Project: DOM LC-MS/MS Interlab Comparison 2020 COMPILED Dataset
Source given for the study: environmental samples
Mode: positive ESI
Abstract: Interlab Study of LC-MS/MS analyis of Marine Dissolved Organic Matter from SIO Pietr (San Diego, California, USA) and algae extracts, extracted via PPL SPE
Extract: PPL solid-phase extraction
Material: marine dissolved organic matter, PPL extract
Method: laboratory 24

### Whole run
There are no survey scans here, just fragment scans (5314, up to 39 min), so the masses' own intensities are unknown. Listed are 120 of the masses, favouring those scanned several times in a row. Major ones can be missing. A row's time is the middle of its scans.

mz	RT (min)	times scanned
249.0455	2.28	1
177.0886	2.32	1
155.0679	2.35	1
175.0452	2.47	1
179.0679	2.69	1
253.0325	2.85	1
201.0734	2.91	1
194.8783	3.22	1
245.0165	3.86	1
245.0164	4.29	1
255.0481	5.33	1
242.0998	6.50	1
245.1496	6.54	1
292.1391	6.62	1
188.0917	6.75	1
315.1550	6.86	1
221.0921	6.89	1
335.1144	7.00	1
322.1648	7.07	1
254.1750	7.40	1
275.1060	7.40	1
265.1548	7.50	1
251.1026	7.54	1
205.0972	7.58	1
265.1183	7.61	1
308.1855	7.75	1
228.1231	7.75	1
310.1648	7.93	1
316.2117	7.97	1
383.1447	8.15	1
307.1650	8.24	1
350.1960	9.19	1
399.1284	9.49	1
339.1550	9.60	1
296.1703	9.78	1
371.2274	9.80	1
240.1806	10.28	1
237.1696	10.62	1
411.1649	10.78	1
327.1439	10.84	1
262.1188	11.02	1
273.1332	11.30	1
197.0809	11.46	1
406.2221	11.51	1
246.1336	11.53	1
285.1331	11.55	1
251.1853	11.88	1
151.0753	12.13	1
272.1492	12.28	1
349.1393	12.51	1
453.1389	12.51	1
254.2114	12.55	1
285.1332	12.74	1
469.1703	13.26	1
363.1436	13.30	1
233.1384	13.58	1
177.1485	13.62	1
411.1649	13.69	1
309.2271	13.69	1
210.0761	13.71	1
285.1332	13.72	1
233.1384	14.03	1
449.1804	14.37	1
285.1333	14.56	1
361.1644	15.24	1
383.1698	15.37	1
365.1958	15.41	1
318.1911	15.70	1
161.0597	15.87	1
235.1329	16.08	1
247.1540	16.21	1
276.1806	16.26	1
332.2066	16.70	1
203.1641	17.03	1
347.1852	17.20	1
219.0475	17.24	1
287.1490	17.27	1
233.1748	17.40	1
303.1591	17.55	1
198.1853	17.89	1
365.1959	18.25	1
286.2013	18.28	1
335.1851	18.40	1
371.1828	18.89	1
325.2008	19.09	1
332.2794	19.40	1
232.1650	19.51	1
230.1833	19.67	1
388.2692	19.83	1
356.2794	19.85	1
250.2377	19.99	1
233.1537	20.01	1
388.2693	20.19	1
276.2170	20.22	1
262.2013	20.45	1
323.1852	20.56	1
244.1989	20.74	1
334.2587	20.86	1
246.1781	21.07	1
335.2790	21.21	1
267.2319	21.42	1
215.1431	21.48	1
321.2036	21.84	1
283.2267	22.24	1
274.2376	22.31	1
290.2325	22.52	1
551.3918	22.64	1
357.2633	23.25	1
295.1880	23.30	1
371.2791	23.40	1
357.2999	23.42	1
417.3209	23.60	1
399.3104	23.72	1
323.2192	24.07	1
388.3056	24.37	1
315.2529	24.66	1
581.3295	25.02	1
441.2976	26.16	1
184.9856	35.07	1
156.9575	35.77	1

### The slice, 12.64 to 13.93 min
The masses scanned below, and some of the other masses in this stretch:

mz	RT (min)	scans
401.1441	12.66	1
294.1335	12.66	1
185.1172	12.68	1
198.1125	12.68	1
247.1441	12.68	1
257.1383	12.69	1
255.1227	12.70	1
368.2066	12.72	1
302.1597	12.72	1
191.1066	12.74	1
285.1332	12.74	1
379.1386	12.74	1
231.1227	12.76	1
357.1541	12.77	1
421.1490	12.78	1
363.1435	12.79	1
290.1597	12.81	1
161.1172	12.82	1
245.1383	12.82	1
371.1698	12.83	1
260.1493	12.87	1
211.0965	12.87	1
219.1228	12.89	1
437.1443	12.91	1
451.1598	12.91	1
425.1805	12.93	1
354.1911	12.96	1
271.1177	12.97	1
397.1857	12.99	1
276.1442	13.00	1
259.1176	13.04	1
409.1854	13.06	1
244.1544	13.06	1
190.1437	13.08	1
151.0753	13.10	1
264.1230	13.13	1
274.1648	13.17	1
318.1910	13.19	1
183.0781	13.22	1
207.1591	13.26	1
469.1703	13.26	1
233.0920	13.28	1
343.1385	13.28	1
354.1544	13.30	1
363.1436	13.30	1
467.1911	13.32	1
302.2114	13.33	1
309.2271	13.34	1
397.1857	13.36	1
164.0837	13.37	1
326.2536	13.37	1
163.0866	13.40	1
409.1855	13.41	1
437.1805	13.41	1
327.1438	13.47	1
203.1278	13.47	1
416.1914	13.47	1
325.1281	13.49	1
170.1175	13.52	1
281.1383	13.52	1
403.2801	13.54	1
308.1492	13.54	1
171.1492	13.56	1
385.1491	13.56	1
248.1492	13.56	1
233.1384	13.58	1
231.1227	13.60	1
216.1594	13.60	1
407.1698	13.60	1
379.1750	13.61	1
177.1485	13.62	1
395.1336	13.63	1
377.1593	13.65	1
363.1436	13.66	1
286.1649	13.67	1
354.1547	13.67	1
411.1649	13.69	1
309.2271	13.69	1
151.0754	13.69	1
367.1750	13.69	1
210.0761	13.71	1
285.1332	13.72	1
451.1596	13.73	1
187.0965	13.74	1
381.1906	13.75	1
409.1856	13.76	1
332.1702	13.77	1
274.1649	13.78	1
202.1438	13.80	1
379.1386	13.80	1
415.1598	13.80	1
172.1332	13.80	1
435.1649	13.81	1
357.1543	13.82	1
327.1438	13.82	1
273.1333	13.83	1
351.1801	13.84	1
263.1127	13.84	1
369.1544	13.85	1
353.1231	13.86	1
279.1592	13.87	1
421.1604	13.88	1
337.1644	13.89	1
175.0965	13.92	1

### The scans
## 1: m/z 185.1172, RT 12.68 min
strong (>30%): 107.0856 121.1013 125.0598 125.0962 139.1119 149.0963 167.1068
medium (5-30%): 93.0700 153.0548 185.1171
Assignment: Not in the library, but it fragments like Loliolide (CC1(C)CC(O)CC2(C)OC(=O)C=C12) offset by -12.0000 = -C. (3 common, 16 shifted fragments) Ion C10H17O3+, neutral C10H16O3. The formula is firmer than the structure.
Peak assignments: m/z 93.0700 C7H9+ (C3H8O3 lost); m/z 107.0856 C8H11+ (C2H6O3 lost); m/z 121.1013 C9H13+ (CH2O2 + H2O lost); m/z 125.0598 C7H9O2+ (C3H8O lost); m/z 125.0962 C8H13O+ (C2H4O2 lost); m/z 139.1119 C9H15O+ (CH2O2 lost); m/z 149.0963 C10H13O+ (2 H2O lost); m/z 167.1068 C10H15O2+ (H2O lost); m/z 185.1171 C10H17O3+ precursor

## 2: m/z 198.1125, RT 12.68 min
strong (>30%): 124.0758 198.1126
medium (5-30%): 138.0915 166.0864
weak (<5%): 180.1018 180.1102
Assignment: C10H16NO3+; most likely C10H15NO3 as [M+H]+. No structure assigned.
Peak assignments: m/z 124.0758 C7H10NO+ (C3H6O2 lost); m/z 138.0915 C8H12NO+ (C2H4O2 lost); m/z 166.0864 C9H12NO2+ (CH4O lost); m/z 198.1126 C10H16NO3+ precursor

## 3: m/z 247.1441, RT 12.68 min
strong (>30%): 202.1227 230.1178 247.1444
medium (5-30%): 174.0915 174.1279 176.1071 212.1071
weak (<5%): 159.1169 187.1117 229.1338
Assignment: Composition C14H19N2O2+; not identified further.
Peak assignments: m/z 159.1169 C12H15+ (C2H4N2O2 lost); m/z 174.0915 C11H12NO+ (C3H7NO lost); m/z 174.1279 C12H16N+ (C2H3NO2 lost); m/z 176.1071 C11H14NO+ (C3H5NO lost); m/z 187.1117 C13H15O+ (CH4N2O lost); m/z 202.1227 C13H16NO+ (CH3NO lost); m/z 212.1071 C14H14NO+ (H2O + NH3 lost); m/z 229.1338 C14H17N2O+ (H2O lost); m/z 230.1178 C14H16NO2+ (NH3 lost); m/z 247.1444 C14H19N2O2+ precursor

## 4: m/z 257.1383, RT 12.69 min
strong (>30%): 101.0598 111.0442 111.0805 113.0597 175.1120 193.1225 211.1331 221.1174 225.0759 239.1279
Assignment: Composition C13H21O5+; not identified further.
Peak assignments: m/z 101.0598 C5H9O2+; m/z 111.0442 C6H7O2+; m/z 111.0805 C7H11O+; m/z 113.0597 C6H9O2+; m/z 175.1120 C12H15O+; m/z 193.1225 C12H17O2+ (CH2O2 + H2O lost); m/z 211.1331 C12H19O3+ (CH2O2 lost); m/z 221.1174 C13H17O3+ (2 H2O lost); m/z 239.1279 C13H19O4+ (H2O lost)

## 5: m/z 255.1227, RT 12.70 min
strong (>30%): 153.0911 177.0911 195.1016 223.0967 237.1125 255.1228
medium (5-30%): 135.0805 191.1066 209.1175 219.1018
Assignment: Composition C13H19O5+; not identified further.
Peak assignments: m/z 135.0805 C9H11O+; m/z 153.0911 C9H13O2+; m/z 177.0911 C11H13O2+ (C2H6O3 lost); m/z 191.1066 C12H15O2+ (CH2O2 + H2O lost); m/z 195.1016 C11H15O3+ (C2H4O2 lost); m/z 209.1175 C12H17O3+ (CH2O2 lost); m/z 219.1018 C13H15O3+ (2 H2O lost); m/z 223.0967 C12H15O4+ (CH4O lost); m/z 237.1125 C13H17O4+ (H2O lost); m/z 255.1228 C13H19O5+ precursor

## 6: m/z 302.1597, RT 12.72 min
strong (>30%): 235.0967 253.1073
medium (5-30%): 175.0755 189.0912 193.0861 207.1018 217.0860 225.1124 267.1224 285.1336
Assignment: C14H24NO6+; most likely C14H20O6 as [M+NH4]+. No structure assigned.
Peak assignments: m/z 175.0755 C11H11O2+; m/z 189.0912 C12H13O2+; m/z 193.0861 C11H13O3+; m/z 207.1018 C12H15O3+; m/z 217.0860 C13H13O3+; m/z 225.1124 C12H17O4+ (C2H7NO2 lost); m/z 235.0967 C13H15O4+; m/z 253.1073 C13H17O5+; m/z 267.1224 C14H19O5+ (H2O + NH3 lost); m/z 285.1336 C14H21O6+ (NH3 lost)

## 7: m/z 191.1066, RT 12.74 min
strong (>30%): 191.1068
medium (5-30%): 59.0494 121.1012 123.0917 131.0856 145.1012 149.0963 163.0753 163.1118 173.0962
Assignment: Composition C12H15O2+; not identified further.
Peak assignments: m/z 59.0494 C3H7O+; m/z 121.1012 C9H13+ (C3H2O2 lost); m/z 131.0856 C10H11+ (C2H4O2 lost); m/z 145.1012 C11H13+ (CH2O2 lost); m/z 149.0963 C10H13O+ (C2H2O lost); m/z 163.0753 C10H11O2+ (C2H4 lost); m/z 163.1118 C11H15O+ (CO lost); m/z 173.0962 C12H13O+ (H2O lost); m/z 191.1068 C12H15O2+ precursor

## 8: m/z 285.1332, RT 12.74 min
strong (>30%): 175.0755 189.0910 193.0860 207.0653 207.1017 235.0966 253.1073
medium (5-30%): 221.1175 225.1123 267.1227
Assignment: Elutes with scan 6, and together they fit one molecule, C14H20O6, as [M+NH4]+ there and [M+H]+ here. That would make the ion C14H21O6+.
Peak assignments: m/z 175.0755 C11H11O2+; m/z 189.0910 C12H13O2+; m/z 193.0860 C11H13O3+ (C3H8O3 lost); m/z 207.0653 C11H11O4+; m/z 207.1017 C12H15O3+ (C2H6O3 lost); m/z 221.1175 C13H17O3+ (CH2O2 + H2O lost); m/z 225.1123 C12H17O4+ (C2H4O2 lost); m/z 235.0966 C13H15O4+; m/z 253.1073 C13H17O5+ (CH4O lost); m/z 267.1227 C14H19O5+ (H2O lost)

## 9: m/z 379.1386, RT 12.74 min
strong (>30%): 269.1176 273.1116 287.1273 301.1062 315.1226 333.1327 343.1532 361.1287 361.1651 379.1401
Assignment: C19H23O8+; most likely C19H22O8 as [M+H]+. No structure assigned.
Peak assignments: m/z 269.1176 C17H17O3+; m/z 273.1116 C16H17O4+; m/z 287.1273 C17H19O4+ (C2H4O4 lost); m/z 315.1226 C18H19O5+ (CH2O2 + H2O lost); m/z 333.1327 C18H21O6+ (CH2O2 lost); m/z 361.1287 C19H21O7+ (H2O lost); m/z 379.1401 C19H23O8+ precursor

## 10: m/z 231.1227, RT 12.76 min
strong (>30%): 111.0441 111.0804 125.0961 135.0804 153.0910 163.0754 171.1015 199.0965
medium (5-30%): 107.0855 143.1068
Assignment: C11H19O5+; most likely C11H18O5 as [M+H]+. No structure assigned.
Peak assignments: m/z 107.0855 C8H11+; m/z 111.0441 C6H7O2+; m/z 111.0804 C7H11O+; m/z 125.0961 C8H13O+; m/z 135.0804 C9H11O+; m/z 143.1068 C8H15O2+ (C3H4O3 lost); m/z 153.0910 C9H13O2+ (C2H6O3 lost); m/z 163.0754 C10H11O2+; m/z 171.1015 C9H15O3+ (C2H4O2 lost); m/z 199.0965 C10H15O4+ (CH4O lost)

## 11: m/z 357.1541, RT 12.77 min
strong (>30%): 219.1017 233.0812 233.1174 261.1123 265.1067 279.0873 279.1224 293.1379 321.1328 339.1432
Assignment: C17H25O8+; most likely C17H24O8 as [M+H]+. No structure assigned.
Peak assignments: m/z 219.1017 C13H15O3+; m/z 233.1174 C14H17O3+; m/z 261.1123 C15H17O4+; m/z 265.1067 C14H17O5+ (C3H8O3 lost); m/z 279.0873 C14H15O6+; m/z 279.1224 C15H19O5+ (C2H6O3 lost); m/z 293.1379 C16H21O5+ (CH2O2 + H2O lost); m/z 321.1328 C17H21O6+ (2 H2O lost); m/z 339.1432 C17H23O7+ (H2O lost)

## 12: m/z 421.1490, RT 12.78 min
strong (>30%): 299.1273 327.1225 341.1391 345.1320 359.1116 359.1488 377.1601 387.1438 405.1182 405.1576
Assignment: Best ion formula, uncertain: C21H25O9+.
Peak assignments: m/z 299.1273 C18H19O4+; m/z 327.1225 C19H19O5+ (C2H6O4 lost); m/z 341.1391 C20H21O5+ (CH4O4 lost); m/z 359.1488 C20H23O6+ (CH2O3 lost); m/z 377.1601 C20H25O7+ (CO2 lost); m/z 405.1182 C20H21O9+ (CH4 lost)

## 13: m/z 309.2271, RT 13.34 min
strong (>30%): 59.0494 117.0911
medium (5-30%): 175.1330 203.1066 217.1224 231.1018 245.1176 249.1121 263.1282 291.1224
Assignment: Likely PPG (5), CC(O)COC(C)COC(C)COC(C)COC(C)CO or a close isomer (C15H32O6, [M+H]+). Class: Organooxygen compounds.
Structure candidates for C15H32O6 [M+H]+, most likely first: 0.43 PPG (5), CC(O)COC(C)COC(C)COC(C)COC(C)CO; 0.18 CC(O)COC(C)COCC(C)OCC(C)OCC(C)O; 0.03 CC(O)COCC(C)OC(C)COCC(C)OC(C)CO; 0.36 something else
Peak assignments: m/z 59.0494 C3H7O+; m/z 117.0911 C6H13O2+; m/z 175.1330 C9H19O3+

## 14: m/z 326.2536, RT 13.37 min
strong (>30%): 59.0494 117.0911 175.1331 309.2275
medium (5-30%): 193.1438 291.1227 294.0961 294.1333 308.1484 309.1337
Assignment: Elutes with scan 13, and together they fit one molecule, C15H32O6, as [M+H]+ there and [M+NH4]+ here. Likely PPG (5), CC(O)COC(C)COC(C)COC(C)COC(C)CO or a close isomer (C15H32O6, [M+NH4]+). Class: Organooxygen compounds.
Structure candidates for C15H32O6 [M+NH4]+, most likely first: 0.28 PPG (5), CC(O)COC(C)COC(C)COC(C)COC(C)CO; 0.09 OCCCOCCCOCCCOCCCOCCCO; 0.63 something else
Peak assignments: m/z 59.0494 C3H7O+; m/z 117.0911 C6H13O2+; m/z 175.1331 C9H19O3+; m/z 193.1438 C9H21O4+; m/z 309.2275 C15H33O6+ (NH3 lost)

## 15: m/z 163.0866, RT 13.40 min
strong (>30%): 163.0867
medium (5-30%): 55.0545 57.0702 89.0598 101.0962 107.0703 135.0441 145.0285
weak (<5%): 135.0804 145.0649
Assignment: Best ion formula, uncertain: C9H11N2O+.

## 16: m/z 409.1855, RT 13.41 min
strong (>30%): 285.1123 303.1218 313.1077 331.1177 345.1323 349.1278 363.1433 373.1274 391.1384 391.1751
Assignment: C21H29O8+; most likely C21H28O8 as [M+H]+. No structure assigned.
Peak assignments: m/z 313.1077 C18H17O5+; m/z 331.1177 C18H19O6+; m/z 349.1278 C18H21O7+ (C3H8O lost); m/z 363.1433 C19H23O7+ (C2H6O lost); m/z 391.1751 C21H27O7+ (H2O lost)

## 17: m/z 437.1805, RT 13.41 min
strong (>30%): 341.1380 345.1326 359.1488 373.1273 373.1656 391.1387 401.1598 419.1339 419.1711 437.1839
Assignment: C22H29O9+; most likely C22H28O9 as [M+H]+. No structure assigned.
Peak assignments: m/z 341.1380 C20H21O5+; m/z 345.1326 C19H21O6+ (C3H8O3 lost); m/z 359.1488 C20H23O6+ (C2H6O3 lost); m/z 373.1273 C20H21O7+; m/z 373.1656 C21H25O6+ (CH2O2 + H2O lost); m/z 391.1387 C20H23O8+ (C2H6O lost); m/z 401.1598 C22H25O7+ (2 H2O lost); m/z 419.1711 C22H27O8+ (H2O lost); m/z 437.1839 C22H29O9+ precursor

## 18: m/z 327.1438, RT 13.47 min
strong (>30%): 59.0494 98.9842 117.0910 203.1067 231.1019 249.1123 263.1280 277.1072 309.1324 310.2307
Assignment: C16H23O7+; most likely C16H22O7 as [M+H]+. No structure assigned.
Peak assignments: m/z 59.0494 C3H7O+; m/z 117.0910 C6H13O2+; m/z 203.1067 C13H15O2+; m/z 231.1019 C14H15O3+; m/z 249.1123 C14H17O4+ (C2H6O3 lost); m/z 263.1280 C15H19O4+ (CH2O2 + H2O lost); m/z 277.1072 C15H17O5+

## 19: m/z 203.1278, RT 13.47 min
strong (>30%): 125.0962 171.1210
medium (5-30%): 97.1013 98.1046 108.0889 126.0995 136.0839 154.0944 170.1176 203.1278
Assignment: Composition C10H19O4+; not identified further. Much of the strong signal is not assigned to this ion.

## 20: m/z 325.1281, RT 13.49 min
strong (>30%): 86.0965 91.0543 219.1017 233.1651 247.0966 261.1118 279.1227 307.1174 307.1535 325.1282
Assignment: Precursor loses H2O to 307.1174, CH2O2 to 279.1227, CH2O2 + H2O to 261.1118. Small ions: 91.0543 C7H7+, 86.0965 C5H12N+. Often a marker: 91.0543 (benzyl or tropylium), 86.0965 (leucine or isoleucine immonium); isomers are possible.

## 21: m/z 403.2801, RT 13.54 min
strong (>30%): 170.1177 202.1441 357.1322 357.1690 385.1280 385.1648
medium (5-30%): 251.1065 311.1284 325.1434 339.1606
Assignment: Small ions: 170.1177 C9H16NO2+.

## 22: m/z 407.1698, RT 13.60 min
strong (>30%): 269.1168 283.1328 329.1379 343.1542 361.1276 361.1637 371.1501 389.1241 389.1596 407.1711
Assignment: C21H27O8+; most likely C21H26O8 as [M+H]+. No structure assigned.
Peak assignments: m/z 269.1168 C17H17O3+; m/z 283.1328 C18H19O3+; m/z 329.1379 C19H21O5+ (C2H6O3 lost); m/z 343.1542 C20H23O5+ (CH2O2 + H2O lost); m/z 361.1276 C19H21O7+ (C2H6O lost); m/z 371.1501 C21H23O6+ (2 H2O lost); m/z 389.1596 C21H25O7+ (H2O lost); m/z 407.1711 C21H27O8+ precursor

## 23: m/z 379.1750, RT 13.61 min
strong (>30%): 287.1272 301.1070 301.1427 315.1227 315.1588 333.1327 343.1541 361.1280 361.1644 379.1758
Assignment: C20H27O7+; most likely C20H26O7 as [M+H]+. No structure assigned.
Peak assignments: m/z 287.1272 C17H19O4+ (C3H8O3 lost); m/z 301.1070 C17H17O5+; m/z 301.1427 C18H21O4+ (C2H6O3 lost); m/z 315.1227 C18H19O5+; m/z 315.1588 C19H23O4+ (CH2O2 + H2O lost); m/z 333.1327 C18H21O6+ (C2H6O lost); m/z 343.1541 C20H23O5+ (2 H2O lost); m/z 361.1644 C20H25O6+ (H2O lost); m/z 379.1758 C20H27O7+ precursor

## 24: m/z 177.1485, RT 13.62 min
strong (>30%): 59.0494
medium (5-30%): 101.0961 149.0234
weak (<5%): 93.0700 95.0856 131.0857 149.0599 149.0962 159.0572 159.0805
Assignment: C9H21O3+; most likely C9H20O3 as [M+H]+. No structure assigned.
Peak assignments: m/z 59.0494 C3H7O+; m/z 93.0700 C7H9+; m/z 101.0961 C6H13O+ (C3H8O2 lost)

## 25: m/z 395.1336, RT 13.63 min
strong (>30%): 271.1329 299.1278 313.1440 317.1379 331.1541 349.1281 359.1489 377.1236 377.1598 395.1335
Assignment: C19H23O9+; most likely C19H22O9 as [M+H]+. No structure assigned.
Peak assignments: m/z 271.1329 C17H19O3+; m/z 299.1278 C18H19O4+ (CH4O5 lost); m/z 317.1379 C18H21O5+ (CH2O4 lost); m/z 349.1281 C18H21O7+ (CH2O2 lost); m/z 377.1236 C19H21O8+ (H2O lost); m/z 395.1335 C19H23O9+ precursor

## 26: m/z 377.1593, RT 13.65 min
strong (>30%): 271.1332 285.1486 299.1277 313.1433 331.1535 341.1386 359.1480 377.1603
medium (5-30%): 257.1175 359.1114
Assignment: C20H25O7+; most likely C20H24O7 as [M+H]+. No structure assigned.
Peak assignments: m/z 257.1175 C16H17O3+; m/z 271.1332 C17H19O3+; m/z 285.1486 C18H21O3+ (C2H4O4 lost); m/z 299.1277 C18H19O4+ (C2H6O3 lost); m/z 313.1433 C19H21O4+ (CH2O2 + H2O lost); m/z 331.1535 C19H23O5+ (CH2O2 lost); m/z 341.1386 C20H21O5+ (2 H2O lost); m/z 377.1603 C20H25O7+ precursor

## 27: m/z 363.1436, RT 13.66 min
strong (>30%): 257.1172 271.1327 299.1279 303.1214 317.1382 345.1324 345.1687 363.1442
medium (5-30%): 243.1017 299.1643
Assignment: Composition C19H23O7+; not identified further. May be an in-source fragment.
Peak assignments: m/z 243.1017 C15H15O3+; m/z 257.1172 C16H17O3+; m/z 271.1327 C17H19O3+ (C2H4O4 lost); m/z 299.1279 C18H19O4+ (CH2O2 + H2O lost); m/z 317.1382 C18H21O5+ (CH2O2 lost); m/z 363.1442 C19H23O7+ precursor

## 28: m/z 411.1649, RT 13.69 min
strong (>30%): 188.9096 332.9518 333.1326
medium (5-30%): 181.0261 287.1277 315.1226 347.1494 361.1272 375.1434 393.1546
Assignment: C20H27O9+; most likely C20H26O9 as [M+H]+. No structure assigned.
Peak assignments: m/z 287.1277 C17H19O4+; m/z 315.1226 C18H19O5+; m/z 333.1326 C18H21O6+ (C2H6O3 lost); m/z 347.1494 C19H23O6+ (CH2O2 + H2O lost); m/z 375.1434 C20H23O7+ (2 H2O lost); m/z 393.1546 C20H25O8+ (H2O lost)

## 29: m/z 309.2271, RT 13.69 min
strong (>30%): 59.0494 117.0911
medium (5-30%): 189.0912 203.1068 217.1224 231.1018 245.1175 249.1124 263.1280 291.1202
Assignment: C15H33O6+; most likely C15H32O6 as [M+H]+. No structure assigned.

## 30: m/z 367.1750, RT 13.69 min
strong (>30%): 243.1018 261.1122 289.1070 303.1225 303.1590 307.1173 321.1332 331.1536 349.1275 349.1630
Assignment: Precursor loses 2 H2O to 331.1536, C2H6O to 321.1332, CH2O2 + H2O to 303.1590.

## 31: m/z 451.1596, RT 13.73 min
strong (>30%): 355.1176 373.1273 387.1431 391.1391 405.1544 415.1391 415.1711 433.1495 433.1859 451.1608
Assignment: Composition C22H27O10+; not identified further.
Peak assignments: m/z 355.1176 C20H19O6+; m/z 373.1273 C20H21O7+ (C2H6O3 lost); m/z 387.1431 C21H23O7+ (CH2O2 + H2O lost); m/z 391.1391 C20H23O8+ (C2H4O2 lost); m/z 405.1544 C21H25O8+ (CH2O2 lost); m/z 415.1391 C22H23O8+ (2 H2O lost); m/z 433.1495 C22H25O9+ (H2O lost); m/z 451.1608 C22H27O10+ precursor

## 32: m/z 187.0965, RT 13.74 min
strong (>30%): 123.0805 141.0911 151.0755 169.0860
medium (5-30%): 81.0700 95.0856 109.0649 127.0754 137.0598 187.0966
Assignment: Level 3: related to the [M+H]+ ion of Hydroxyphenyllactic acid, O=C(O)C(O)Cc1ccc(O)cc1, with +H4 (+4.0313 Da). 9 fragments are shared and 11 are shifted. That gives C9H14O4 ([M+H]+). The formula is firmer than the structure.
Peak assignments: m/z 81.0700 C6H9+; m/z 95.0856 C7H11+ (C2H4O4 lost); m/z 109.0649 C7H9O+ (C2H6O3 lost); m/z 123.0805 C8H11O+ (CH2O2 + H2O lost); m/z 127.0754 C7H11O2+ (C2H4O2 lost); m/z 137.0598 C8H9O2+; m/z 141.0911 C8H13O2+ (CH2O2 lost); m/z 151.0755 C9H11O2+ (2 H2O lost); m/z 169.0860 C9H13O3+ (H2O lost); m/z 187.0966 C9H15O4+ precursor

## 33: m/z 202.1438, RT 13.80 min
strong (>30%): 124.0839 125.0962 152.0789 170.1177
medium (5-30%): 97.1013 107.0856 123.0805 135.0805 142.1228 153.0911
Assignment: C10H20NO3+; most likely C10H19NO3 as [M+H]+. No structure assigned.
Structure candidates for C10H19NO3 [M+H]+, most likely first: 0.27 methyl 9-amino-9-oxononanoate, COC(=O)CCCCCCCC(N)=O; 0.73 something else
Peak assignments: m/z 97.1013 C7H13+; m/z 107.0856 C8H11+; m/z 123.0805 C8H11O+; m/z 125.0962 C8H13O+ (C2H7NO2 lost); m/z 135.0805 C9H11O+; m/z 142.1228 C8H16NO+ (C2H4O2 lost); m/z 153.0911 C9H13O2+; m/z 170.1177 C9H16NO2+ (CH4O lost)

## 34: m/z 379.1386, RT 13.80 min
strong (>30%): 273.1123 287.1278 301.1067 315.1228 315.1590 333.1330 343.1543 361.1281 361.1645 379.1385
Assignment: Composition C19H23O8+; not identified further.
Peak assignments: m/z 273.1123 C16H17O4+; m/z 287.1278 C17H19O4+ (C2H4O4 lost); m/z 301.1067 C17H17O5+ (C2H6O3 lost); m/z 315.1228 C18H19O5+ (CH2O2 + H2O lost); m/z 333.1330 C18H21O6+ (CH2O2 lost); m/z 361.1281 C19H21O7+ (H2O lost); m/z 379.1385 C19H23O8+ precursor

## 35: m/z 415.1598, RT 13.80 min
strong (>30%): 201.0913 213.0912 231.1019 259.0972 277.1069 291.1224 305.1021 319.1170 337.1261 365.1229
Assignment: C19H27O10+; most likely C19H26O10 as [M+H]+. No structure assigned.
Peak assignments: m/z 201.0913 C13H13O2+; m/z 213.0912 C14H13O2+; m/z 231.1019 C14H15O3+; m/z 277.1069 C15H17O5+; m/z 291.1224 C16H19O5+; m/z 305.1021 C16H17O6+; m/z 319.1170 C17H19O6+; m/z 365.1229 C18H21O8+

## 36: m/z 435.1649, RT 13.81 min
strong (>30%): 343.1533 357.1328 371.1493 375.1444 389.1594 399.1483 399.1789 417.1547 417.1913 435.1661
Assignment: Composition C22H27O9+; not identified further.
Peak assignments: m/z 343.1533 C20H23O5+ (C2H4O4 lost); m/z 357.1328 C20H21O6+ (C2H6O3 lost); m/z 371.1493 C21H23O6+ (CH2O2 + H2O lost); m/z 375.1444 C20H23O7+ (C2H4O2 lost); m/z 389.1594 C21H25O7+ (CH2O2 lost); m/z 417.1547 C22H25O8+ (H2O lost); m/z 435.1661 C22H27O9+ precursor

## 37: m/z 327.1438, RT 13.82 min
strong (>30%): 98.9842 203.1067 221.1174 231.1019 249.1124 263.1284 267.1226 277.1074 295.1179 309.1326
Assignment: C16H23O7+; most likely C16H22O7 as [M+H]+. No structure assigned.
Peak assignments: m/z 203.1067 C13H15O2+; m/z 221.1174 C13H17O3+; m/z 231.1019 C14H15O3+; m/z 249.1124 C14H17O4+ (C2H6O3 lost); m/z 263.1284 C15H19O4+ (CH2O2 + H2O lost); m/z 267.1226 C14H19O5+ (C2H4O2 lost); m/z 277.1074 C15H17O5+; m/z 295.1179 C15H19O6+ (CH4O lost); m/z 309.1326 C16H21O6+ (H2O lost)

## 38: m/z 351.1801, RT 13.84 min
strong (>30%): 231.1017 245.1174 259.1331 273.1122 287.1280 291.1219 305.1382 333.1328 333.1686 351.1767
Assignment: C19H27O6+; most likely C19H26O6 as [M+H]+. No structure assigned.
Peak assignments: m/z 231.1017 C14H15O3+; m/z 245.1174 C15H17O3+; m/z 259.1331 C16H19O3+ (C3H8O3 lost); m/z 273.1122 C16H17O4+; m/z 287.1280 C17H19O4+; m/z 291.1219 C16H19O5+ (C3H8O lost); m/z 305.1382 C17H21O5+ (C2H6O lost); m/z 351.1767 C19H27O6+ precursor

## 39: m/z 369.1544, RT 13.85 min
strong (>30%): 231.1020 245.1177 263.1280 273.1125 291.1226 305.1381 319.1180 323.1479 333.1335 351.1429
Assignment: C18H25O8+; most likely C18H24O8 as [M+H]+. No structure assigned.
Peak assignments: m/z 231.1020 C14H15O3+; m/z 245.1177 C15H17O3+; m/z 263.1280 C15H19O4+; m/z 273.1125 C16H17O4+; m/z 291.1226 C16H19O5+ (C2H6O3 lost); m/z 305.1381 C17H21O5+ (CH2O2 + H2O lost); m/z 319.1180 C17H19O6+; m/z 333.1335 C18H21O6+ (2 H2O lost)

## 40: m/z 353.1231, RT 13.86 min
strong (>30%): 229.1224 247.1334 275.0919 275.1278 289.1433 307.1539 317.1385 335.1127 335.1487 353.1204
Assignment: Composition C17H21O8+; not identified further.
Peak assignments: m/z 229.1224 C15H17O2+; m/z 247.1334 C15H19O3+; m/z 275.0919 C15H15O5+ (C2H6O3 lost); m/z 275.1278 C16H19O4+ (CH2O4 lost); m/z 335.1127 C17H19O7+ (H2O lost); m/z 353.1204 C17H21O8+ precursor

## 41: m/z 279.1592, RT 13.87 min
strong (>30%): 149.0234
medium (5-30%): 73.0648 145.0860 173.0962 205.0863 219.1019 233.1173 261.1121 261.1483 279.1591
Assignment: C16H23O4+; most likely C16H22O4 as [M+H]+. No structure assigned. Class: Benzene and substituted derivatives.
Peak assignments: m/z 73.0648 C4H9O+; m/z 145.0860 C7H13O3+; m/z 149.0234 C8H5O3+; m/z 173.0962 C12H13O+; m/z 205.0863 C12H13O3+ (C4H10O lost); m/z 219.1019 C13H15O3+ (C3H8O lost); m/z 233.1173 C14H17O3+ (C2H6O lost); m/z 261.1483 C16H21O3+ (H2O lost); m/z 279.1591 C16H23O4+ precursor

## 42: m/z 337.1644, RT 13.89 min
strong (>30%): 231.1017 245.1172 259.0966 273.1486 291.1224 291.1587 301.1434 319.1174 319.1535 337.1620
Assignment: Precursor loses H2O to 319.1535, CH2O2 to 291.1587, C2H6O to 291.1224, CH2O2 + H2O to 273.1486.

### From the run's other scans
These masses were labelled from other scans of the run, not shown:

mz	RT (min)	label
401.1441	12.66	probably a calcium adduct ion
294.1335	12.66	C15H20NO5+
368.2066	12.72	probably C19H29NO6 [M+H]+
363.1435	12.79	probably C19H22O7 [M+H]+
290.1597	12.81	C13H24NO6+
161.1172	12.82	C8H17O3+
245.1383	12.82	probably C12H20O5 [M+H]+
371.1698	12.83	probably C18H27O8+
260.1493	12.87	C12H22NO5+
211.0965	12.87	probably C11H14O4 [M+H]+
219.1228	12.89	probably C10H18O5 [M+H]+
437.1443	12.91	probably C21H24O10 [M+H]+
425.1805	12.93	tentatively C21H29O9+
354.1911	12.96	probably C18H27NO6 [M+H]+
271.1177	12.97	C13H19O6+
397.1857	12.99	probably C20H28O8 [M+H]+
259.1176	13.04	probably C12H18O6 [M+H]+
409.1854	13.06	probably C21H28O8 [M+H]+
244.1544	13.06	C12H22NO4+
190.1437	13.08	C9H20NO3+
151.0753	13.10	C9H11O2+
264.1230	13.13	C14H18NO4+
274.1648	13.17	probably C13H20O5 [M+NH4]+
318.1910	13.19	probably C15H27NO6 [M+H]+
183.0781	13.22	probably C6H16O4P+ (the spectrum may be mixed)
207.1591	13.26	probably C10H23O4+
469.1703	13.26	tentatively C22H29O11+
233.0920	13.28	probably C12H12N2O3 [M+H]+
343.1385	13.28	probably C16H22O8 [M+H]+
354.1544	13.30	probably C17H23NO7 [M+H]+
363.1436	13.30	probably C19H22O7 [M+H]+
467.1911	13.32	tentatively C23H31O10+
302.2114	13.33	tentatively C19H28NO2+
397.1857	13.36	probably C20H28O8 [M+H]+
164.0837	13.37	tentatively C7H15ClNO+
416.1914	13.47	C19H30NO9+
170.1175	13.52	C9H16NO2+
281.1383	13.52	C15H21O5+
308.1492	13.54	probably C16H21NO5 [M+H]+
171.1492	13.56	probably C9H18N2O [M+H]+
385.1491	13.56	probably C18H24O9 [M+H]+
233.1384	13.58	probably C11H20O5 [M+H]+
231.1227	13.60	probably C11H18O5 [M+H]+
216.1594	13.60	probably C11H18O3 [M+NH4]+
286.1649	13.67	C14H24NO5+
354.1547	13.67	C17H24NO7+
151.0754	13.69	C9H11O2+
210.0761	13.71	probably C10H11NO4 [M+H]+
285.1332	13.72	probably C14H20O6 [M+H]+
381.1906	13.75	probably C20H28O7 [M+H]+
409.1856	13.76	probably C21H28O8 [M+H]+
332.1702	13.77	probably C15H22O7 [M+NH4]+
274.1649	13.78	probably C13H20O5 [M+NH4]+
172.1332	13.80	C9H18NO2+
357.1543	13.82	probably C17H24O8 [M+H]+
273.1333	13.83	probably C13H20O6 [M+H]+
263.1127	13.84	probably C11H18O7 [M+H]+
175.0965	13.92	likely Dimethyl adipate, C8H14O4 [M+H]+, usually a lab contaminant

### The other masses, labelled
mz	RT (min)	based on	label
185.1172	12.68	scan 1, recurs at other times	C10H17O3+ (perhaps background, or a peak's tail)
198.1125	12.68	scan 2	probably C10H15NO3 [M+H]+
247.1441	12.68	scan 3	C14H19N2O2+
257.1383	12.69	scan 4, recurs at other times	C13H21O5+ (perhaps background, or a peak's tail)
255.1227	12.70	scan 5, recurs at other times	C13H19O5+ (perhaps background, or a peak's tail)
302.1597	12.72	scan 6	probably C14H20O6 [M+NH4]+
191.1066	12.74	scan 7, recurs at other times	C12H15O2+ (perhaps background, or a peak's tail)
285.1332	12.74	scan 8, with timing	probably [M+H]+ of the molecule that gives 302.1597 (C14H20O6)
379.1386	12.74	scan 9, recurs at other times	probably C19H22O8 [M+H]+ (perhaps background, or a peak's tail)
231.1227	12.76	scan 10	probably C11H18O5 [M+H]+
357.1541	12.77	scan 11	probably C17H24O8 [M+H]+
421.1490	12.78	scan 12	tentatively C21H25O9+
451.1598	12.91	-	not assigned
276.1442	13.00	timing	probably [M+NH4]+ of the molecule that gives 259.1176 (C12H18O6)
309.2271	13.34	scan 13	likely PPG (5) or an isomer, C15H32O6 [M+H]+, usually a lab contaminant
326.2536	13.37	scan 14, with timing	probably [M+NH4]+ of the molecule that gives 309.2271 (likely PPG (5) or an isomer), usually a lab contaminant
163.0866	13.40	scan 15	tentatively C9H11N2O+
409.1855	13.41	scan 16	probably C21H28O8 [M+H]+
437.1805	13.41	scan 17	probably C22H28O9 [M+H]+
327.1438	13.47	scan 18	probably C16H22O7 [M+H]+
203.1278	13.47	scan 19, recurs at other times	probably C10H19O4+ (the spectrum may be mixed) (perhaps background, or a peak's tail)
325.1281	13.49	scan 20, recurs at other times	not assigned (perhaps background, or a peak's tail)
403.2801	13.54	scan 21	not assigned
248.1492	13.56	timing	probably [M+NH4]+ of the molecule that gives 231.1227 (C11H18O5)
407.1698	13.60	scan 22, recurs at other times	probably C21H26O8 [M+H]+ (perhaps background, or a peak's tail)
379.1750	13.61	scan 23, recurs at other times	probably C20H26O7 [M+H]+ (perhaps background, or a peak's tail)
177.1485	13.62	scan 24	probably C9H20O3 [M+H]+
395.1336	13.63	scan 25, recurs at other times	probably C19H22O9 [M+H]+ (perhaps background, or a peak's tail)
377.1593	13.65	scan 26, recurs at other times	probably C20H24O7 [M+H]+ (perhaps background, or a peak's tail)
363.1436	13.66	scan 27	C19H23O7+
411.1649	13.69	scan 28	probably C20H26O9 [M+H]+
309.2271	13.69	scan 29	probably C15H32O6 [M+H]+
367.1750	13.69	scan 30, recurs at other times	not assigned (perhaps background, or a peak's tail)
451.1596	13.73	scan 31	C22H27O10+
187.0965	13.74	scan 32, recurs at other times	probably C9H14O4 [M+H]+ (perhaps background, or a peak's tail)
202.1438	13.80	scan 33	probably C10H19NO3 [M+H]+
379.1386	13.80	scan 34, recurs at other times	C19H23O8+ (perhaps background, or a peak's tail)
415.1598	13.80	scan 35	probably C19H26O10 [M+H]+
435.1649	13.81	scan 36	C22H27O9+
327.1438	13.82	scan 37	probably C16H22O7 [M+H]+
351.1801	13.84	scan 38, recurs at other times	probably C19H26O6 [M+H]+ (perhaps background, or a peak's tail)
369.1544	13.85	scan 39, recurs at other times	probably C18H24O8 [M+H]+ (perhaps background, or a peak's tail)
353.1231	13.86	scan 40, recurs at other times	C17H21O8+ (perhaps background, or a peak's tail)
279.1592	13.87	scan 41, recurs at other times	probably C16H22O4 [M+H]+ (perhaps background, or a peak's tail)
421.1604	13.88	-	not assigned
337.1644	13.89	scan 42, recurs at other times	not assigned (perhaps background, or a peak's tail)

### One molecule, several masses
- At 12.72 min, 2 masses probably come from one molecule, C14H20O6: 302.1597 [M+NH4]+ and 285.1332 [M+H]+.
- At 13.04 min, 2 masses probably come from one molecule, C12H18O6: 259.1176 [M+H]+ and 276.1442 [M+NH4]+.
- At 13.34 min, 2 masses probably come from one molecule, likely PPG (5) or an isomer (C15H32O6), usually a lab contaminant: 309.2271 [M+H]+ and 326.2536 [M+NH4]+.
- At 13.60 min, 2 masses probably come from one molecule, C11H18O5: 231.1227 [M+H]+ and 248.1492 [M+NH4]+.